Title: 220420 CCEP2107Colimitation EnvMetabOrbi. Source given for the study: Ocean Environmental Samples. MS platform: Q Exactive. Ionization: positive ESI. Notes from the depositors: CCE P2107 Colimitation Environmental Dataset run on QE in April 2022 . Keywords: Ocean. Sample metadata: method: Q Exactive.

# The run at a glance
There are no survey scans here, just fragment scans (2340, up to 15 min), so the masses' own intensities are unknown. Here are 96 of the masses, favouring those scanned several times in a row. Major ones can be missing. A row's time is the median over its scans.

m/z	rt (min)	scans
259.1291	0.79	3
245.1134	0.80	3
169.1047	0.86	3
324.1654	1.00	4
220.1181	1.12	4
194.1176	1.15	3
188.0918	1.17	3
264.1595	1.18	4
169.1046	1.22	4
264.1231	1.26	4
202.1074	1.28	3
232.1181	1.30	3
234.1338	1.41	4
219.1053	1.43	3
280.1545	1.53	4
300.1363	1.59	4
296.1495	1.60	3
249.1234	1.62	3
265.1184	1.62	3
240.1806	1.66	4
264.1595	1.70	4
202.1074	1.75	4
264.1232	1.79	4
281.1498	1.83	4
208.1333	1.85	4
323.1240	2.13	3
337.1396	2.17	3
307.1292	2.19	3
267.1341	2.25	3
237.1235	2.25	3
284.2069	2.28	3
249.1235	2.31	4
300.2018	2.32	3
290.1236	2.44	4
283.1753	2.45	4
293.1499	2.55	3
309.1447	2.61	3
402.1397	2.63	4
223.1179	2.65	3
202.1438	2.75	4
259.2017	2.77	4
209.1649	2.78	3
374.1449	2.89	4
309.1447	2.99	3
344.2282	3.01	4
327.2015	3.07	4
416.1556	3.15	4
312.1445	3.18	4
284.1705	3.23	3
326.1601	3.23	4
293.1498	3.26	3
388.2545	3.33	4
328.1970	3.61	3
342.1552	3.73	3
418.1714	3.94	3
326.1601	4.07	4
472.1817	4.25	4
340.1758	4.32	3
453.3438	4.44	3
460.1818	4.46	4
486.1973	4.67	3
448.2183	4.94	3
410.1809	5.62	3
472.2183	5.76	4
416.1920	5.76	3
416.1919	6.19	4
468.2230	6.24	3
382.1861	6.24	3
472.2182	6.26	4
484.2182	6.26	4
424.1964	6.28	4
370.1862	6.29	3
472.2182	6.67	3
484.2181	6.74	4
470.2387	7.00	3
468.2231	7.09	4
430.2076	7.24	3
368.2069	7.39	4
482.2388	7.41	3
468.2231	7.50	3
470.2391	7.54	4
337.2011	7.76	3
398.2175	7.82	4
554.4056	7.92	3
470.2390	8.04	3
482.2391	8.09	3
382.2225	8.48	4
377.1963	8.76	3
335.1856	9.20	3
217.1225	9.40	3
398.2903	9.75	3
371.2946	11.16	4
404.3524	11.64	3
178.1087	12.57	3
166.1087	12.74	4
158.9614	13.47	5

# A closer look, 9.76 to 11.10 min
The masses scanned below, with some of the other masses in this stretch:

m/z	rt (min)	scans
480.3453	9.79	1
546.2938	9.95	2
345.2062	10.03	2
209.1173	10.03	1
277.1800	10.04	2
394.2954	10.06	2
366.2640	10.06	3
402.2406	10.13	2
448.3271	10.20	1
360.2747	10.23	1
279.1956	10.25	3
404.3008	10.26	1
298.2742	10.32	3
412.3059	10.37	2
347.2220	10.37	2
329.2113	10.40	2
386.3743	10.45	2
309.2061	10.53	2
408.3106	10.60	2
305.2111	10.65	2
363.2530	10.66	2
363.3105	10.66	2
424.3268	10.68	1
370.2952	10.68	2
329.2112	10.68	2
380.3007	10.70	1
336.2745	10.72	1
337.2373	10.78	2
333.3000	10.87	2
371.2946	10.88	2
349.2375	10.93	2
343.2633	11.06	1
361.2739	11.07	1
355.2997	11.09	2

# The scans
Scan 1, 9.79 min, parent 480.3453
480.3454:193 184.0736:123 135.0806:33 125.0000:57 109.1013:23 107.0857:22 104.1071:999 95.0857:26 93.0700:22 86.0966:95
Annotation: The ion is C24H51NO6P+.
Peaks: 86.0966 C5H12N+; 104.1071 C5H14NO+; 125.0000 C2H6O4P+; 184.0736 C5H15NO4P+; 480.3454 C24H51NO6P+ (precursor)

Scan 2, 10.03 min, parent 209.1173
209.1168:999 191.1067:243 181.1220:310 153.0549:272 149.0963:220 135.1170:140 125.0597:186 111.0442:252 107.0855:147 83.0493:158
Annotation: Level 3: related to the [M+H-2H2O]+ ion of Dihydrojasmonic Acid, CCCCCC1C(=O)CCC1CC(=O)O, with +O2 (+31.9898 Da). Ion formula C12H17O3+. The scaffold is a hypothesis.
Peaks: 83.0493 C5H7O+; 107.0855 C8H11+; 111.0442 C6H7O2+ (loss of C6H10O); 125.0597 C7H9O2+ (loss of C5H8O); 135.1170 C10H15+ (loss of C2H2O3); 149.0963 C10H13O+ (loss of C2H4O2); 153.0549 C8H9O3+ (loss of C4H8); 181.1220 C11H17O2+ (loss of CO); 191.1067 C12H15O2+ (loss of H2O); 209.1168 C12H17O3+ (precursor)

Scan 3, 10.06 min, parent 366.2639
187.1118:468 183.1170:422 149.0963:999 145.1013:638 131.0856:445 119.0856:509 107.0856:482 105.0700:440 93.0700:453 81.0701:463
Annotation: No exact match. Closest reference: 7-hydroxy-1,4a-dimethyl-9-oxo-7-propan-2-yl-2,3,4,4b,5,6,10,10a-octahydrophenanthrene-1-carboxylic acid, CC(C)C1(O)C=C2C(=O)CC3C(C)(C(=O)O)CCCC3(C)C2CC1 ([M+NH4]+ 352.2482), shifted by +14.0157 (+CH2). Ion C21H36NO4+, neutral C21H32O4. Treat the relationship as a lead only.
Peaks: 81.0701 C6H9+; 93.0700 C7H9+; 105.0700 C8H9+; 107.0856 C8H11+; 119.0856 C9H11+; 131.0856 C10H11+; 145.1013 C11H13+; 149.0963 C10H13O+; 183.1170 C14H15+

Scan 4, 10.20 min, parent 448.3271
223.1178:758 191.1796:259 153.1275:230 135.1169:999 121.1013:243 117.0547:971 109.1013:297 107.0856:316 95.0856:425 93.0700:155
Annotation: C23H46NO7+; most likely C23H42O7 as [M+NH4]+. No structure assigned.
Peaks: 93.0700 C7H9+; 95.0856 C7H11+; 107.0856 C8H11+; 109.1013 C8H13+; 117.0547 C5H9O3+; 121.1013 C9H13+; 135.1169 C10H15+; 153.1275 C10H17O+; 191.1796 C14H23+; 223.1178 C9H19O6+

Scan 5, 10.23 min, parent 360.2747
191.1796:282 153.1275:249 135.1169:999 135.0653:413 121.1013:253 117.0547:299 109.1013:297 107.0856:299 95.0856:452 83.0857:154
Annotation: C19H38NO5+; most likely C19H34O5 as [M+NH4]+. No structure assigned.
Peaks: 83.0857 C6H11+; 95.0856 C7H11+; 107.0856 C8H11+; 109.1013 C8H13+; 117.0547 C5H9O3+; 121.1013 C9H13+; 135.0653 C5H11O4+; 135.1169 C10H15+; 153.1275 C10H17O+; 191.1796 C14H23+

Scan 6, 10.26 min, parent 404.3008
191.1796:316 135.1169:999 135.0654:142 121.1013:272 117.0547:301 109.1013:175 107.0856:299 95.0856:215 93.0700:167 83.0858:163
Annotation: C21H42NO6+; most likely C21H38O6 as [M+NH4]+. No structure assigned.
Peaks: 83.0858 C6H11+; 93.0700 C7H9+; 95.0856 C7H11+; 107.0856 C8H11+; 109.1013 C8H13+; 117.0547 C5H9O3+; 121.1013 C9H13+; 135.0654 C5H11O4+; 135.1169 C10H15+; 191.1796 C14H23+

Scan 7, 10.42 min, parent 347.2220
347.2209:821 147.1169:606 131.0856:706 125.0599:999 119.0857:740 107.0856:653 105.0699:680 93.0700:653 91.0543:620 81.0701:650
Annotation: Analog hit: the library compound | CC1=CC(=O)C(=O)C(C)CC(CO)C(C)CC2C=C(C)C2CC1 | [M+H]+ | delta +27.9949 | +CO. Formula C21H30O4, [M+H]+. The link is tentative.
Peaks: 81.0701 C6H9+; 91.0543 C7H7+; 93.0700 C7H9+; 105.0699 C8H9+; 107.0856 C8H11+; 119.0857 C9H11+; 125.0599 C7H9O2+; 131.0856 C10H11+; 147.1169 C11H15+; 347.2209 C21H31O4+ (precursor)

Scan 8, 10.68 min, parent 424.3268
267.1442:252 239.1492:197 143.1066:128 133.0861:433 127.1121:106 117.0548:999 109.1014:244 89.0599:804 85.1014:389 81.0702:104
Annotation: C21H46NO7+; most likely C21H42O7 as [M+NH4]+. No structure assigned.
Peaks: 81.0702 C6H9+; 85.1014 C6H13+; 89.0599 C4H9O2+; 109.1014 C8H13+; 117.0548 C5H9O3+; 127.1121 C8H15O+; 133.0861 C6H13O3+; 143.1066 C8H15O2+; 239.1492 C10H23O6+; 267.1442 C11H23O7+

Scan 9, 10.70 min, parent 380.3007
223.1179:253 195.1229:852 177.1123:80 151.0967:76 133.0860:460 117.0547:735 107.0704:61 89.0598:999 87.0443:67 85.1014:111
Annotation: C19H42NO6+; most likely C19H38O6 as [M+NH4]+. No structure assigned.
Candidates for C19H38O6 [M+NH4]+, with the chance of each: methyl 2-[2-[2-(2-decoxyethoxy)ethoxy]ethoxy]acetate, CCCCCCCCCCOCCOCCOCCOCC(=O)OC (46%); not listed (54%)
Peaks: 85.1014 C6H13+; 87.0443 C4H7O2+; 89.0598 C4H9O2+; 107.0704 C4H11O3+; 117.0547 C5H9O3+; 133.0860 C6H13O3+; 151.0967 C6H15O4+; 177.1123 C8H17O4+; 195.1229 C8H19O5+; 223.1179 C9H19O6+

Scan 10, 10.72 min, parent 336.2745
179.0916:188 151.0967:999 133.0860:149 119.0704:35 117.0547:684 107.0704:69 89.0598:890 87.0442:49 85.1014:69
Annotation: C17H38NO5+; most likely C17H34O5 as [M+NH4]+. No structure assigned.
Candidates for C17H34O5 [M+NH4]+, with the chance of each: methyl 2-[2-(2-decoxyethoxy)ethoxy]acetate, CCCCCCCCCCOCCOCCOCC(=O)OC (22%); not listed (78%)
Peaks: 85.1014 C6H13+; 87.0442 C4H7O2+; 107.0704 C4H11O3+; 117.0547 C5H9O3+; 151.0967 C6H15O4+; 179.0916 C7H15O5+

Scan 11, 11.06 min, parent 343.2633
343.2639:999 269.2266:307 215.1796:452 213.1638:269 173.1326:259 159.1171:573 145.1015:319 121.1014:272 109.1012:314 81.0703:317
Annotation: The ion is C23H35O2+.
Peaks: 81.0703 C6H9+; 109.1012 C8H13+; 121.1014 C9H13+; 145.1015 C11H13+; 159.1171 C12H15+; 173.1326 C13H17+; 213.1638 C16H21+; 215.1796 C16H23+; 269.2266 C20H29+ (loss of C3H6O2); 343.2639 C23H35O2+ (precursor)

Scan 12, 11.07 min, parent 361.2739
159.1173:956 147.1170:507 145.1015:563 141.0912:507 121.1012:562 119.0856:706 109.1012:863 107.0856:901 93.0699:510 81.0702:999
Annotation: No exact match. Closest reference: Dihydrotestosterone, CC12CCC3C(CCC4CC(=O)CCC43C)C1CCC2O ([M+H]+ 291.2319), shifted by +70.0419 (+C4H6O). Formula C23H36O3, [M+H]+. The scaffold is a hypothesis.
Peaks: 81.0702 C6H9+; 93.0699 C7H9+; 107.0856 C8H11+; 109.1012 C8H13+; 119.0856 C9H11+; 121.1012 C9H13+; 141.0912 C8H13O2+; 145.1015 C11H13+; 147.1170 C11H15+; 159.1173 C12H15+

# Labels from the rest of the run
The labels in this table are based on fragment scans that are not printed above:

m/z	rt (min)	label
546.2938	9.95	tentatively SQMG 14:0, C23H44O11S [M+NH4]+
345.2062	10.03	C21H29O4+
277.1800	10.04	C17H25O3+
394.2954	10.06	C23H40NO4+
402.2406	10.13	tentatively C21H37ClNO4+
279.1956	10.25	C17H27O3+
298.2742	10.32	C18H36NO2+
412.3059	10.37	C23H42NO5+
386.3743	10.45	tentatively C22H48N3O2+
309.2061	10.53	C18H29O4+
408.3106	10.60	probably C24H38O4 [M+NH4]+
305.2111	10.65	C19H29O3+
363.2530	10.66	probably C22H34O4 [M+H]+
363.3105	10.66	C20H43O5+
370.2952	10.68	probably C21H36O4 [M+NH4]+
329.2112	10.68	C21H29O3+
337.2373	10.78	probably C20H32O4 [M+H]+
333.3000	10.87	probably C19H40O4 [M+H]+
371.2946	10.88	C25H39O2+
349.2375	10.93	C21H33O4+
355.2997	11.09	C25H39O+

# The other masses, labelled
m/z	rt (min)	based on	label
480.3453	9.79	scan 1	C24H51NO6P+
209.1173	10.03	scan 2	C12H17O3+
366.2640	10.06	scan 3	probably C21H32O4 [M+NH4]+
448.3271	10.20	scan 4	probably C23H42O7 [M+NH4]+
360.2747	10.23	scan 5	probably C19H34O5 [M+NH4]+
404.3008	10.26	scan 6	probably C21H38O6 [M+NH4]+
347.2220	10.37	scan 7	probably C21H30O4 [M+H]+
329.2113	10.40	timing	probably [M+H-H2O]+ of the molecule that gives 347.2220 (C21H30O4)
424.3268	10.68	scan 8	probably C21H42O7 [M+NH4]+
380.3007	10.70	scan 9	probably C19H38O6 [M+NH4]+
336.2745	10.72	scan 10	probably C17H34O5 [M+NH4]+
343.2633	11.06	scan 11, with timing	probably [M+H-H2O]+ of the molecule that gives 361.2739 (C23H36O3)
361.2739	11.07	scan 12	probably C23H36O3 [M+H]+

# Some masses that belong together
- At 10.37 min, 2 masses probably come from one molecule, C21H30O4: 347.2220 [M+H]+ and 329.2113 [M+H-H2O]+.
- At 11.07 min, 2 masses probably come from one molecule, C23H36O3: 361.2739 [M+H]+ and 343.2633 [M+H-H2O]+.